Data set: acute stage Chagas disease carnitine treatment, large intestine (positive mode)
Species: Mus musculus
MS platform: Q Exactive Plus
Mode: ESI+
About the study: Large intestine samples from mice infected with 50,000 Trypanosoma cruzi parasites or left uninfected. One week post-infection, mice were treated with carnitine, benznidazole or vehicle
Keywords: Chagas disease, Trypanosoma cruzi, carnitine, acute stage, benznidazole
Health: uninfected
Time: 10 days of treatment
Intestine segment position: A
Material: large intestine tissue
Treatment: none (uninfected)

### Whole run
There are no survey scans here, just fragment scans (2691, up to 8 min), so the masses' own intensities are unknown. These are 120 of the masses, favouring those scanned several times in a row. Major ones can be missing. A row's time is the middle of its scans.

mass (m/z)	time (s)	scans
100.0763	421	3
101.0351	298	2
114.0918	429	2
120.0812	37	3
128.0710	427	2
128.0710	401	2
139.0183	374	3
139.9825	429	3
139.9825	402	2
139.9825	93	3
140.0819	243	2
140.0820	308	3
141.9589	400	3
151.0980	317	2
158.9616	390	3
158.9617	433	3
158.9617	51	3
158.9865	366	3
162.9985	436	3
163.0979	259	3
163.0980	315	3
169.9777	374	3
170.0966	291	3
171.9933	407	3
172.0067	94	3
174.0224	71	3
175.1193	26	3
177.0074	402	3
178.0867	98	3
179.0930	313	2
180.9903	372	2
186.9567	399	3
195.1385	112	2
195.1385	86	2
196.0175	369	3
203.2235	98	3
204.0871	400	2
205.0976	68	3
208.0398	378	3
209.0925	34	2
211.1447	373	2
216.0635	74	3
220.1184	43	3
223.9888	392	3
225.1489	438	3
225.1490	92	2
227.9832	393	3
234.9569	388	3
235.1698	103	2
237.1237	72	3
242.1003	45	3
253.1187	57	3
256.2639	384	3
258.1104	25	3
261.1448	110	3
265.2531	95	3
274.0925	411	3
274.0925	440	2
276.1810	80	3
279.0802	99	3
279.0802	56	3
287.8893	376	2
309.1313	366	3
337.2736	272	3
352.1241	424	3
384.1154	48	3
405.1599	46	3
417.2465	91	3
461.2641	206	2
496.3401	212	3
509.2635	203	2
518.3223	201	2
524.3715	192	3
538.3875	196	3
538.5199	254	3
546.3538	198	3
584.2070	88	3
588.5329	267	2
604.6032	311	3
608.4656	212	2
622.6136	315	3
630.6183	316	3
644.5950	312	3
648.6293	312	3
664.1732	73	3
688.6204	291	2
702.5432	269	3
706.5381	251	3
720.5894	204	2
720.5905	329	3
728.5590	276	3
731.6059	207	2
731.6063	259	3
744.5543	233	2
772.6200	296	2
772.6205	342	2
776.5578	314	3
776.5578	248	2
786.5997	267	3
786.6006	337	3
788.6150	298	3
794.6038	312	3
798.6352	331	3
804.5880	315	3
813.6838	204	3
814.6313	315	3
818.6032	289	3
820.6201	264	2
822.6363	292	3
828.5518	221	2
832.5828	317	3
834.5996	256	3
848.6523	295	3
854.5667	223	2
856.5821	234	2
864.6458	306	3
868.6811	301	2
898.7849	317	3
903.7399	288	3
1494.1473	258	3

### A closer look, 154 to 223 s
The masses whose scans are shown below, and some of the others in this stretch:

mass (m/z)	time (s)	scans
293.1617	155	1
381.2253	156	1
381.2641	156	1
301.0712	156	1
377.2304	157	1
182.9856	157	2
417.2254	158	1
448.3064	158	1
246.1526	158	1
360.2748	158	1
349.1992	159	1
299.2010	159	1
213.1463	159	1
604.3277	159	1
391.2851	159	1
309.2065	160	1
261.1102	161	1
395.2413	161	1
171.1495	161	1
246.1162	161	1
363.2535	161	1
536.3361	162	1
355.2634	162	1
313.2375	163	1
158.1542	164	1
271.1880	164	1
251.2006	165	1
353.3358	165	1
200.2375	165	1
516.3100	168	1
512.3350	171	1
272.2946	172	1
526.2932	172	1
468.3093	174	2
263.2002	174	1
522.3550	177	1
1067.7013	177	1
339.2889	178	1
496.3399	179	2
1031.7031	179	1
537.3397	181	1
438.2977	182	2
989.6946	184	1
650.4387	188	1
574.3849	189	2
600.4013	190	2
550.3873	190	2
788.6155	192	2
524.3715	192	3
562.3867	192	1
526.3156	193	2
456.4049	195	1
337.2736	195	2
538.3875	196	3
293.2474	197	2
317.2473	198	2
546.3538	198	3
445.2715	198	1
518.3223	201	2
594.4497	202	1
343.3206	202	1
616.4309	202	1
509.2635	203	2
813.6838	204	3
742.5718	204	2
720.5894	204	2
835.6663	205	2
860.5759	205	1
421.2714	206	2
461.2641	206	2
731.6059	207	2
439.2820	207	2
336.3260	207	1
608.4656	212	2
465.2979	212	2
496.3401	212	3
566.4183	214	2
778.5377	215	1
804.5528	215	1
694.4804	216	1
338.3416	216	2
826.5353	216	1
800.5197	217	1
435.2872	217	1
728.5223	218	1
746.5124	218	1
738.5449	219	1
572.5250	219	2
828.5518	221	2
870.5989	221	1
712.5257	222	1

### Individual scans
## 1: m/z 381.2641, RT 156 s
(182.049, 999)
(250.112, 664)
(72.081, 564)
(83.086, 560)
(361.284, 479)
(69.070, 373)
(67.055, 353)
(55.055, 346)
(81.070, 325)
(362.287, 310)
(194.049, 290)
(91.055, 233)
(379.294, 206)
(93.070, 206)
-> Low-mass fragments fit 93.070 C7H9+, 91.055 C7H7+, 83.086 C6H11+, 81.070 C6H9+, 72.081 C4H10N+, 69.070 C5H9+, 67.055 C5H7+, 55.055 C4H7+. Commonly read as 91.055 (benzyl or tropylium), though other structures fit.

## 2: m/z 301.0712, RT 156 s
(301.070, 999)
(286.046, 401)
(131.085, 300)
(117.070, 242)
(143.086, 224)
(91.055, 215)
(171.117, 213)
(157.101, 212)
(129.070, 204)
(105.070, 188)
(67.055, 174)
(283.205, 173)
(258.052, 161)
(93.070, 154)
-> Ion formula C16H13O6+; adduct and structure open.

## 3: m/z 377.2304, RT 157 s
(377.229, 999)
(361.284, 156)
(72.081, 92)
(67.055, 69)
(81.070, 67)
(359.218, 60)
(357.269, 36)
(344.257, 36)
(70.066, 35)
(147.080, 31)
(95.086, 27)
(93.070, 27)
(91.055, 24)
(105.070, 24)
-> Low-mass fragments fit 105.070 C8H9+, 95.086 C7H11+, 93.070 C7H9+, 91.055 C7H7+, 81.070 C6H9+, 72.081 C4H10N+, 70.066 C4H8N+, 67.055 C5H7+. Commonly read as 91.055 (benzyl or tropylium), 70.066 (proline immonium), though other structures fit.

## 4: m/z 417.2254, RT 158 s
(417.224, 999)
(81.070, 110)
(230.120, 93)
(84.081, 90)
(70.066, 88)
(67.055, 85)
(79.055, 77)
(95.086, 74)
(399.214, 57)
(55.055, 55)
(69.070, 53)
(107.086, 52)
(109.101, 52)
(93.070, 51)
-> Low-mass fragments fit 109.101 C8H13+, 107.086 C8H11+, 95.086 C7H11+, 93.070 C7H9+, 84.081 C5H10N+, 81.070 C6H9+, 79.055 C6H7+, 70.066 C4H8N+, 69.070 C5H9+, 67.055 C5H7+, 55.055 C4H7+. Commonly read as 84.081 (lysine or pipecolate immonium), 70.066 (proline immonium), though other structures fit.

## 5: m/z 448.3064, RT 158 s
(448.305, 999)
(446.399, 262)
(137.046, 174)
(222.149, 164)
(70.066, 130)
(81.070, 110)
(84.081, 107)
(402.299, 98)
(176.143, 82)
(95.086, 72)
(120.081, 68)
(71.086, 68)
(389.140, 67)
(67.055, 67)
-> Ion formula C26H42NO5+; adduct and structure open. This ion alone may not settle the call.
Fragment ions:
  m/z 67.055 C5H7+
  m/z 70.066 C4H8N+
  m/z 71.086 C5H11+
  m/z 81.070 C6H9+
  m/z 84.081 C5H10N+
  m/z 95.086 C7H11+
  m/z 120.081 C8H10N+
  m/z 137.046 C4H9O5+
  m/z 176.143 C12H18N+
  m/z 222.149 C13H20NO2+
  m/z 402.299 C25H40NO3+
  m/z 448.305 C26H42NO5+ (precursor)

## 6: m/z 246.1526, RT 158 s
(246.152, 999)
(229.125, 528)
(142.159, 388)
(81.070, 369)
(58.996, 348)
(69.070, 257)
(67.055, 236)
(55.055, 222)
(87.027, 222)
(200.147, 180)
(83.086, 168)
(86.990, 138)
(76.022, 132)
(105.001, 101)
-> [M+H]+ of C12H23NO2S; best candidate, uncertain: 2-octyl-1,3-thiazolidine-4-carboxylic acid, CCCCCCCCC1NC(C(=O)O)CS1. Class: Carboxylic acids and derivatives.
Structure candidates for C12H23NO2S [M+H]+, most likely first:
  2-octyl-1,3-thiazolidine-4-carboxylic acid, CCCCCCCCC1NC(C(=O)O)CS1: 69%
  other: 31%
Fragment ions:
  m/z 55.055 C4H7+
  m/z 58.996 C2H3S+
  m/z 67.055 C5H7+
  m/z 69.070 C5H9+
  m/z 76.022 C2H6NS+
  m/z 81.070 C6H9+
  m/z 83.086 C6H11+
  m/z 86.990 C3H3OS+
  m/z 87.027 C4H7S+
  m/z 105.001 C3H5O2S+
  m/z 142.159 C9H20N+
  m/z 200.147 C11H22NS+
  m/z 229.125 C12H21O2S+
  m/z 246.152 C12H24NO2S+ (precursor)

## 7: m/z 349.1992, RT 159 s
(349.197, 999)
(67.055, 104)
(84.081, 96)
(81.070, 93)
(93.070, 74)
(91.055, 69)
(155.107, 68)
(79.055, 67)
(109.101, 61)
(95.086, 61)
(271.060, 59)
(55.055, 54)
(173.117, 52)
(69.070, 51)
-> Low-mass fragments fit 109.101 C8H13+, 95.086 C7H11+, 93.070 C7H9+, 91.055 C7H7+, 84.081 C5H10N+, 81.070 C6H9+, 79.055 C6H7+, 69.070 C5H9+, 67.055 C5H7+, 55.055 C4H7+. Commonly read as 91.055 (benzyl or tropylium), 84.081 (lysine or pipecolate immonium), though other structures fit.

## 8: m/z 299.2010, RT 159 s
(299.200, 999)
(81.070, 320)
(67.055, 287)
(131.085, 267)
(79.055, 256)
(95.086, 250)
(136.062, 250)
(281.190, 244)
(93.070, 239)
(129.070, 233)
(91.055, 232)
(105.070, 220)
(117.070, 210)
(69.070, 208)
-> Low-mass fragments fit 131.085 C10H11+, 129.070 C10H9+, 117.070 C9H9+, 105.070 C8H9+, 95.086 C7H11+, 93.070 C7H9+, 91.055 C7H7+, 81.070 C6H9+, 79.055 C6H7+, 69.070 C5H9+, 67.055 C5H7+. Commonly read as 91.055 (benzyl or tropylium), though other structures fit.

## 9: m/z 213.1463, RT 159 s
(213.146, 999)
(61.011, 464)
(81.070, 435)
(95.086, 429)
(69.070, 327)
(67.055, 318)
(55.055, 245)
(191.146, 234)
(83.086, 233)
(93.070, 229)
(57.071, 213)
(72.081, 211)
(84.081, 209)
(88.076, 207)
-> Low-mass fragments fit 57.071 C4H9+.

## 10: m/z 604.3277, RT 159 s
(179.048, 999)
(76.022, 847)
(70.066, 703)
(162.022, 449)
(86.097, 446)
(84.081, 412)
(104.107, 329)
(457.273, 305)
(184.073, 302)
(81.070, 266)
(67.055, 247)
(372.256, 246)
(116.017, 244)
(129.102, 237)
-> Low-mass fragments fit 104.107 C5H14NO+, 86.097 C5H12N+, 84.081 C5H10N+, 81.070 C6H9+, 70.066 C4H8N+, 67.055 C5H7+. Commonly read as 104.107 (choline), 84.081 (lysine or pipecolate immonium), 70.066 (proline immonium), though other structures fit.

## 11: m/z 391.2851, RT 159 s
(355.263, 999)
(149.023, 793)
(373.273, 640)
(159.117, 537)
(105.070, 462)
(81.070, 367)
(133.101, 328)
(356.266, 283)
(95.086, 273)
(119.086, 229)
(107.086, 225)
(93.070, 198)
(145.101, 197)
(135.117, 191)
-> C24H39O4+; most likely C24H38O4 as [M+H]+. No structure assigned.
Structure candidates for C24H38O4 [M+H]+, most likely first:
  CC(CCC(=O)O)C1CCC2C3CC(=O)C4CC(O)CCC4(C)C3CCC12C: 9%
  3beta,7beta-Dihydroxychol-5-en-24-oic Acid, CC(CCC(=O)O)C1CCC2C3C(O)C=C4CC(O)CCC4(C)C3CCC12C: 5%
  other: 86%
Fragment ions:
  m/z 81.070 C6H9+
  m/z 93.070 C7H9+
  m/z 95.086 C7H11+
  m/z 105.070 C8H9+
  m/z 107.086 C8H11+
  m/z 119.086 C9H11+
  m/z 133.101 C10H13+
  m/z 135.117 C10H15+
  m/z 145.101 C11H13+
  m/z 149.023 C8H5O3+
  m/z 159.117 C12H15+
  m/z 355.263 C24H35O2+

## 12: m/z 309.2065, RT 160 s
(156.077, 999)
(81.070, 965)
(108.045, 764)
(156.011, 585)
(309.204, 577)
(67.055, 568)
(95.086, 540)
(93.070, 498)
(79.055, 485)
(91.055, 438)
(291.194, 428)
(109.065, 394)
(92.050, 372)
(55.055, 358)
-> Low-mass fragments fit 108.045 C6H6NO+, 95.086 C7H11+, 93.070 C7H9+, 92.050 C6H6N+, 91.055 C7H7+, 81.070 C6H9+, 79.055 C6H7+, 67.055 C5H7+, 55.055 C4H7+. Commonly read as 91.055 (benzyl or tropylium), though other structures fit.

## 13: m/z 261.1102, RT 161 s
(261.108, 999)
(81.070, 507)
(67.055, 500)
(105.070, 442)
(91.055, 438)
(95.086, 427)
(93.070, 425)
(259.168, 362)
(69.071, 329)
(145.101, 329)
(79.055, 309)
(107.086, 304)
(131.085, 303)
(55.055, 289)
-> Low-mass fragments fit 145.101 C11H13+, 131.085 C10H11+, 107.086 C8H11+, 105.070 C8H9+, 95.086 C7H11+, 93.070 C7H9+, 91.055 C7H7+, 81.070 C6H9+, 79.055 C6H7+, 69.071 C5H9+, 67.055 C5H7+, 55.055 C4H7+. Commonly read as 91.055 (benzyl or tropylium), though other structures fit.

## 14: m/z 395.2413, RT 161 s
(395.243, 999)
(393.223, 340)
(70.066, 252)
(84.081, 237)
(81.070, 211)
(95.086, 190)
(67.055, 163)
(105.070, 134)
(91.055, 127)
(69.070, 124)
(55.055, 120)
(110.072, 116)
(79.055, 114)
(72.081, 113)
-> Low-mass fragments fit 105.070 C8H9+, 95.086 C7H11+, 91.055 C7H7+, 84.081 C5H10N+, 81.070 C6H9+, 79.055 C6H7+, 72.081 C4H10N+, 70.066 C4H8N+, 69.070 C5H9+, 67.055 C5H7+, 55.055 C4H7+. Commonly read as 91.055 (benzyl or tropylium), 84.081 (lysine or pipecolate immonium), 70.066 (proline immonium), though other structures fit.

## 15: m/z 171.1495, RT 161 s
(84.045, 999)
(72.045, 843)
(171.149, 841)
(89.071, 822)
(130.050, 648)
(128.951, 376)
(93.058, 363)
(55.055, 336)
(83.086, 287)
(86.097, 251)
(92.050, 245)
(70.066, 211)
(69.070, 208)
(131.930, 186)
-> Best ion formula, uncertain: C9H19N2O+.
Fragment ions:
  m/z 55.055 C4H7+
  m/z 69.070 C5H9+
  m/z 70.066 C4H8N+
  m/z 72.045 C3H6NO+
  m/z 83.086 C6H11+
  m/z 84.045 C4H6NO+
  m/z 86.097 C5H12N+
  m/z 89.071 C3H9N2O+
  m/z 92.050 C6H6N+
  m/z 93.058 C6H7N+•
  m/z 171.149 C9H19N2O+ (precursor)

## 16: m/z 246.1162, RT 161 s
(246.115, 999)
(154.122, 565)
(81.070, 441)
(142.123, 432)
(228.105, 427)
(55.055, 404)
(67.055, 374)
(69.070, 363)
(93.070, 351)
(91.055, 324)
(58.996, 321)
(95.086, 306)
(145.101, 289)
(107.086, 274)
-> Best ion formula, uncertain: C11H20NO3S+. A better scan would help confirm this.
Fragment ions:
  m/z 55.055 C4H7+
  m/z 58.996 C2H3S+
  m/z 67.055 C5H7+
  m/z 69.070 C5H9+
  m/z 81.070 C6H9+
  m/z 91.055 C7H7+
  m/z 93.070 C7H9+
  m/z 95.086 C7H11+
  m/z 107.086 C8H11+
  m/z 142.123 C8H16NO+
  m/z 145.101 C11H13+
  m/z 154.122 C9H16NO+
  m/z 228.105 C11H18NO2S+
  m/z 246.115 C11H20NO3S+ (precursor)

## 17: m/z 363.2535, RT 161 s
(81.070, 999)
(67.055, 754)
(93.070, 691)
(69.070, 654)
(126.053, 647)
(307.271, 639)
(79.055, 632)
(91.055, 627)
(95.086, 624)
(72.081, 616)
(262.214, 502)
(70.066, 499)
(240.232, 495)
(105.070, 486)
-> Low-mass fragments fit 105.070 C8H9+, 95.086 C7H11+, 93.070 C7H9+, 91.055 C7H7+, 81.070 C6H9+, 79.055 C6H7+, 72.081 C4H10N+, 70.066 C4H8N+, 69.070 C5H9+, 67.055 C5H7+. Commonly read as 91.055 (benzyl or tropylium), 70.066 (proline immonium), though other structures fit.

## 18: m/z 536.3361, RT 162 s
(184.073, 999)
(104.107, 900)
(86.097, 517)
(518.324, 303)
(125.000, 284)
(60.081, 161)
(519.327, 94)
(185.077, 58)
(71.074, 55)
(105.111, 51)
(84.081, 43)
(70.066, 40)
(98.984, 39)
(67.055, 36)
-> C26H51NO8P+; most likely C26H50NO8P as [M+H]+. No structure assigned.
Fragment ions:
  m/z 60.081 C3H10N+
  m/z 70.066 C4H8N+
  m/z 84.081 C5H10N+
  m/z 86.097 C5H12N+
  m/z 104.107 C5H14NO+
  m/z 125.000 C2H6O4P+
  m/z 184.073 C5H15NO4P+
  m/z 518.324 C26H49NO7P+

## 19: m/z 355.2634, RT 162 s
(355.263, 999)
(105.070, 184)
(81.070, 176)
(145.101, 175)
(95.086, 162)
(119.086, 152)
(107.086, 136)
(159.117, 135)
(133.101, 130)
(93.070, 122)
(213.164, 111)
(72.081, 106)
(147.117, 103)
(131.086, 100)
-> Low-mass fragments fit 159.117 C12H15+, 147.117 C11H15+, 145.101 C11H13+, 133.101 C10H13+, 131.086 C10H11+, 119.086 C9H11+, 107.086 C8H11+, 105.070 C8H9+, 95.086 C7H11+, 93.070 C7H9+, 81.070 C6H9+, 72.081 C4H10N+.

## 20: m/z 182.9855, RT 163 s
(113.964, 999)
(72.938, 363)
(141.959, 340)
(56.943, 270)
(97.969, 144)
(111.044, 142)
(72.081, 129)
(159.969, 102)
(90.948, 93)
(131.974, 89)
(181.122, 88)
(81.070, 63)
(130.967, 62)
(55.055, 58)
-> Likely inorganic or metal-containing ion.

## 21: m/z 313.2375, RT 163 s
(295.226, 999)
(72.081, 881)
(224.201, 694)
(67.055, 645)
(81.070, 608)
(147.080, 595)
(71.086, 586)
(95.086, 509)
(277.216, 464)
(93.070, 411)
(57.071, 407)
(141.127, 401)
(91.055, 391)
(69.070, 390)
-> Losses from the precursor: 2 H2O to 277.216. Low-mass fragments fit 95.086 C7H11+, 93.070 C7H9+, 91.055 C7H7+, 81.070 C6H9+, 72.081 C4H10N+, 71.086 C5H11+, 69.070 C5H9+, 67.055 C5H7+, 57.071 C4H9+. Commonly read as 91.055 (benzyl or tropylium), though other structures fit.

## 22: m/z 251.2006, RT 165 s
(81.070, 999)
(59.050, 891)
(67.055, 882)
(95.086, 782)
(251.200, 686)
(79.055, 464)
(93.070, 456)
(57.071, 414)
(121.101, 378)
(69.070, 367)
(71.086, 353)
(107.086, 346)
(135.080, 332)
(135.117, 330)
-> Low-mass fragments fit 135.117 C10H15+, 121.101 C9H13+, 107.086 C8H11+, 95.086 C7H11+, 93.070 C7H9+, 81.070 C6H9+, 79.055 C6H7+, 71.086 C5H11+, 69.070 C5H9+, 67.055 C5H7+, 59.050 C3H7O+, 57.071 C4H9+.

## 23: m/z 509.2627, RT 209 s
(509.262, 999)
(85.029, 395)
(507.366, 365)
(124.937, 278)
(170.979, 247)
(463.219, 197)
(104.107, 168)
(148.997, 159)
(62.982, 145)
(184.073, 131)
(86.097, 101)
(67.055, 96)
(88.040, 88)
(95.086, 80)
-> Low-mass fragments fit 104.107 C5H14NO+, 95.086 C7H11+, 88.040 C3H6NO2+, 86.097 C5H12N+, 85.029 C4H5O2+, 67.055 C5H7+. Commonly read as 104.107 (choline), though other structures fit.

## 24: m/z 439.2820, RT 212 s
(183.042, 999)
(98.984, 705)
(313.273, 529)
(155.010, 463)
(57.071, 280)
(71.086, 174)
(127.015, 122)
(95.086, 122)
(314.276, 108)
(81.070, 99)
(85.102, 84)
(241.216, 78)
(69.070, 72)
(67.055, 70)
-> C21H44O7P+; most likely C21H43O7P as [M+H]+. No structure assigned.
Structure candidates for C21H43O7P [M+H]+, most likely first:
  CCCCCCCCCCCCCCCC(=O)OCC(O)COP(=O)(O)OCC: 44%
  CCCCCCCCCCCCCCCC(=O)OCC(O)COP(=O)(OC)OC: 16%
  other: 40%
Fragment ions:
  m/z 57.071 C4H9+
  m/z 67.055 C5H7+
  m/z 69.070 C5H9+
  m/z 71.086 C5H11+
  m/z 81.070 C6H9+
  m/z 85.102 C6H13+
  m/z 95.086 C7H11+
  m/z 98.984 H4O4P+
  m/z 127.015 C2H8O4P+
  m/z 155.010 C3H8O5P+
  m/z 183.042 C5H12O5P+
  m/z 241.216 C15H29O2+
  m/z 313.273 C19H37O3+

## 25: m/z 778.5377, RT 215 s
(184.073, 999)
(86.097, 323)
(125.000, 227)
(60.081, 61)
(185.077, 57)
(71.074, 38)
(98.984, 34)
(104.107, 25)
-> Ion formula C42H78NNaO8P+; adduct and structure open. This ion alone may not settle the call.
Fragment ions:
  m/z 60.081 C3H10N+
  m/z 86.097 C5H12N+

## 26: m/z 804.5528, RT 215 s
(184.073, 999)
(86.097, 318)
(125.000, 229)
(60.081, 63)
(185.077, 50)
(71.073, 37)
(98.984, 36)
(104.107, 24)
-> phosphatidylcholine; PC 38:7; C46H78NO8P; [M+H]+.
Fragment ions:
  m/z 60.081 C3H10N+
  m/z 86.097 C5H12N+
  m/z 125.000 C2H6O4P+
  m/z 184.073 C5H15NO4P+

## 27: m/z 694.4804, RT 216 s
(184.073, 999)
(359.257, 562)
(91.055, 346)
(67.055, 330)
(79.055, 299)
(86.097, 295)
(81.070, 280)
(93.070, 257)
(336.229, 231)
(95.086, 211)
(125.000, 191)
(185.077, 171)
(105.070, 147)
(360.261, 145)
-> Precursor ion composition C39H69NO7P+; no structure assigned.
Fragment ions:
  m/z 67.055 C5H7+
  m/z 79.055 C6H7+
  m/z 81.070 C6H9+
  m/z 86.097 C5H12N+
  m/z 91.055 C7H7+
  m/z 93.070 C7H9+
  m/z 95.086 C7H11+
  m/z 105.070 C8H9+
  m/z 125.000 C2H6O4P+
  m/z 184.073 C5H15NO4P+
  m/z 336.229 C16H35NO4P+
  m/z 359.257 C23H35O3+

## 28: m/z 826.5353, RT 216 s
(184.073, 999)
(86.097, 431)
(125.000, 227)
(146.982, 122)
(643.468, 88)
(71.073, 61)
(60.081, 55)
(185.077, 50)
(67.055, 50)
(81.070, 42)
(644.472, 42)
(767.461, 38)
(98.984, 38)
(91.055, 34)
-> Appears at about the same time as scan 26, and the two masses fit one molecule, C46H78NO8P, as [M+H]+ there and [M+Na]+ here. The ion is then C46H78NNaO8P+.
Fragment ions:
  m/z 60.081 C3H10N+
  m/z 67.055 C5H7+
  m/z 81.070 C6H9+
  m/z 86.097 C5H12N+
  m/z 146.982 C2H5NaO4P+

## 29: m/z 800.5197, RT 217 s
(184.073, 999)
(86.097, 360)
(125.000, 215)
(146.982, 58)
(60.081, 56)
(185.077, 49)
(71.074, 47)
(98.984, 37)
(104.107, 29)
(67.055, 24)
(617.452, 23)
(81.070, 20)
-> Best ion formula, uncertain: C44H76NNaO8P+.
Fragment ions:
  m/z 60.081 C3H10N+
  m/z 86.097 C5H12N+
  m/z 146.982 C2H5NaO4P+

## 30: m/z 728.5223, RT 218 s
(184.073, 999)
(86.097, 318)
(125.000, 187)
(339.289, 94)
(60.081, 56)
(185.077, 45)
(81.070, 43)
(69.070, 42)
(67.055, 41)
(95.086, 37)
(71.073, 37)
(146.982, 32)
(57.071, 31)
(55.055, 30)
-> C40H75NO8P+; most likely C40H74NO8P as [M+H]+. No structure assigned.
Fragment ions:
  m/z 60.081 C3H10N+
  m/z 67.055 C5H7+
  m/z 69.070 C5H9+
  m/z 81.070 C6H9+
  m/z 86.097 C5H12N+
  m/z 125.000 C2H6O4P+
  m/z 184.073 C5H15NO4P+
  m/z 339.289 C21H39O3+

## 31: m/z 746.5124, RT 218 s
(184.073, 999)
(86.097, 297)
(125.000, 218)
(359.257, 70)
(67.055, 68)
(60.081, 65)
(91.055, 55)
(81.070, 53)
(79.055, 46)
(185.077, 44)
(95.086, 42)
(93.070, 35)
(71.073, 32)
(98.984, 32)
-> Best ion formula, uncertain: C43H73NO7P+. This ion alone may not settle the call.
Fragment ions:
  m/z 60.081 C3H10N+
  m/z 67.055 C5H7+
  m/z 79.055 C6H7+
  m/z 81.070 C6H9+
  m/z 86.097 C5H12N+
  m/z 91.055 C7H7+
  m/z 95.086 C7H11+
  m/z 125.000 C2H6O4P+
  m/z 184.073 C5H15NO4P+
  m/z 359.257 C23H35O3+

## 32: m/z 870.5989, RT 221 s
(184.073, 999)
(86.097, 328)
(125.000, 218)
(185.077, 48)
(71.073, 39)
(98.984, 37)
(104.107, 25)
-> Best ion formula, uncertain: C51H85NO8P+.
Fragment ions:
  m/z 86.097 C5H12N+
  m/z 125.000 C2H6O4P+
  m/z 184.073 C5H15NO4P+

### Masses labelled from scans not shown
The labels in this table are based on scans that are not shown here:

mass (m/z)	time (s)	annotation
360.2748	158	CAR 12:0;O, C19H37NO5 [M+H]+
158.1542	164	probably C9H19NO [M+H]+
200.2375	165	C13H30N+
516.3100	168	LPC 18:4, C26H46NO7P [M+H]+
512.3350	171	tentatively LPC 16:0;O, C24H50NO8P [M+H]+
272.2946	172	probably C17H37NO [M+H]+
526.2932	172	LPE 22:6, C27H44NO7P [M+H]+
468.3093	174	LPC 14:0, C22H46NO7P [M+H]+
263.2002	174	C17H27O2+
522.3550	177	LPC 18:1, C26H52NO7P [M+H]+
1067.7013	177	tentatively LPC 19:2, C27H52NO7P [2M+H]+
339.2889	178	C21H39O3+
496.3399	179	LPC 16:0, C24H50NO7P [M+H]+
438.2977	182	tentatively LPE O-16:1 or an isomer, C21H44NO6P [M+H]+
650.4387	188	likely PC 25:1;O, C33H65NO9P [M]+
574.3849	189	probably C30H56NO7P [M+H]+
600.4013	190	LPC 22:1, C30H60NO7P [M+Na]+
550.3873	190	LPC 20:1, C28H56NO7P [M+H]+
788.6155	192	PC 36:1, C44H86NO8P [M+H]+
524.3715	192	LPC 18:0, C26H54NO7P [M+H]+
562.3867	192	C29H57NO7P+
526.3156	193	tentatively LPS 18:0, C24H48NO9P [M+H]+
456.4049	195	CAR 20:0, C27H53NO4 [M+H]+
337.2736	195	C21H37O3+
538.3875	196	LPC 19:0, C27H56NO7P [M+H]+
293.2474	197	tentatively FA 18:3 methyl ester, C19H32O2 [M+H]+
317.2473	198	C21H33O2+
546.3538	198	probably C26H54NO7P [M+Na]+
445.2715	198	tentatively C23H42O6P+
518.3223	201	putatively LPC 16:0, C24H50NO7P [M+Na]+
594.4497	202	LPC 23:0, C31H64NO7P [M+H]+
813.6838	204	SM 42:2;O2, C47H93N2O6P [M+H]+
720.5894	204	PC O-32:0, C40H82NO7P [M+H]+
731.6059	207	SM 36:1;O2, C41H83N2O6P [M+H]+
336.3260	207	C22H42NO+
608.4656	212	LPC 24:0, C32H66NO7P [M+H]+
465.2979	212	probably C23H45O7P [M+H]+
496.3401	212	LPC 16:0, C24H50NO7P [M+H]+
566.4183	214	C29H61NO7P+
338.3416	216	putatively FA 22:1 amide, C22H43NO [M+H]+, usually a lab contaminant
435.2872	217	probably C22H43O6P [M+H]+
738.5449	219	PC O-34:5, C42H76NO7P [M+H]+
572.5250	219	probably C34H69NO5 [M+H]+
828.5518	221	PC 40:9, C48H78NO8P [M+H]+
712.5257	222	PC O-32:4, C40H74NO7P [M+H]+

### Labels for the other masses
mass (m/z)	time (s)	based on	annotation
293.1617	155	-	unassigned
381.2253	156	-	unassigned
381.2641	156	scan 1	unassigned
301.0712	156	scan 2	probably C16H13O6+
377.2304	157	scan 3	unassigned
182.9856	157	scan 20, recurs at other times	probably an inorganic or metal-containing ion (perhaps background, or a peak's tail)
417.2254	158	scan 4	unassigned
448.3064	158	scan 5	probably C26H42NO5+
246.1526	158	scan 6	tentatively 2-octyl-1,3-thiazolidine-4-carboxylic acid, C12H23NO2S [M+H]+
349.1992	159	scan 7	unassigned
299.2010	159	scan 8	unassigned
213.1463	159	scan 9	unassigned
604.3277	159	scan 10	unassigned
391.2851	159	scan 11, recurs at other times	probably C24H38O4 [M+H]+ (perhaps background, or a peak's tail)
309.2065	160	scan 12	unassigned
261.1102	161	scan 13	unassigned
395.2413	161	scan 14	unassigned
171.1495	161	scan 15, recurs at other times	tentatively C9H19N2O+ (perhaps background, or a peak's tail)
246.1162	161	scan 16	tentatively C11H20NO3S+
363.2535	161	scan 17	unassigned
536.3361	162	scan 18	probably C26H50NO8P [M+H]+
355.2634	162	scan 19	unassigned
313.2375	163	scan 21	unassigned
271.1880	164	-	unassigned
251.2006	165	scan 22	unassigned
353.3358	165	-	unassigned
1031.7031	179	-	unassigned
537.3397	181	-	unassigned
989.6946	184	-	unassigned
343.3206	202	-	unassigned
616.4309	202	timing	probably [M+Na]+ of the molecule that gives 594.4497 (LPC 23:0)
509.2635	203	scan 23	unassigned
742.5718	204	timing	probably [M+Na]+ of the molecule that gives 720.5894 (PC O-32:0)
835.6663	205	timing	probably [M+Na]+ of the molecule that gives 813.6838 (SM 42:2;O2)
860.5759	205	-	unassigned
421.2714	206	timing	probably [M+H-H2O]+ of the molecule that gives 439.2820 (C21H43O7P)
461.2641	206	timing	probably [M+Na]+ of the molecule that gives 439.2820 (C21H43O7P)
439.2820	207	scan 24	probably C21H43O7P [M+H]+
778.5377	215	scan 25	probably C42H78NNaO8P+
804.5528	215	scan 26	PC 38:7, C46H78NO8P [M+H]+
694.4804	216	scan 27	C39H69NO7P+
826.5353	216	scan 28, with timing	probably [M+Na]+ of the molecule that gives 804.5528 (PC 38:7)
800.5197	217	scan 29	tentatively C44H76NNaO8P+
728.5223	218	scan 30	probably C40H74NO8P [M+H]+
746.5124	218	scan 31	tentatively C43H73NO7P+
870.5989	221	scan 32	tentatively C51H85NO8P+

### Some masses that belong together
- At 202 s, 2 masses probably come from one molecule, LPC 23:0 (C31H64NO7P): 594.4497 [M+H]+ and 616.4309 [M+Na]+.
- At 204 s, 2 masses probably come from one molecule, SM 42:2;O2 (C47H93N2O6P): 813.6838 [M+H]+ and 835.6663 [M+Na]+.
- At 204 s, 2 masses probably come from one molecule, PC O-32:0 (C40H82NO7P): 720.5894 [M+H]+ and 742.5718 [M+Na]+.
- At 207 s, 3 masses probably come from one molecule, C21H43O7P: 439.2820 [M+H]+, 461.2641 [M+Na]+ and 421.2714 [M+H-H2O]+.
- At 215 s, 2 masses probably come from one molecule, PC 38:7 (C46H78NO8P): 804.5528 [M+H]+ and 826.5353 [M+Na]+.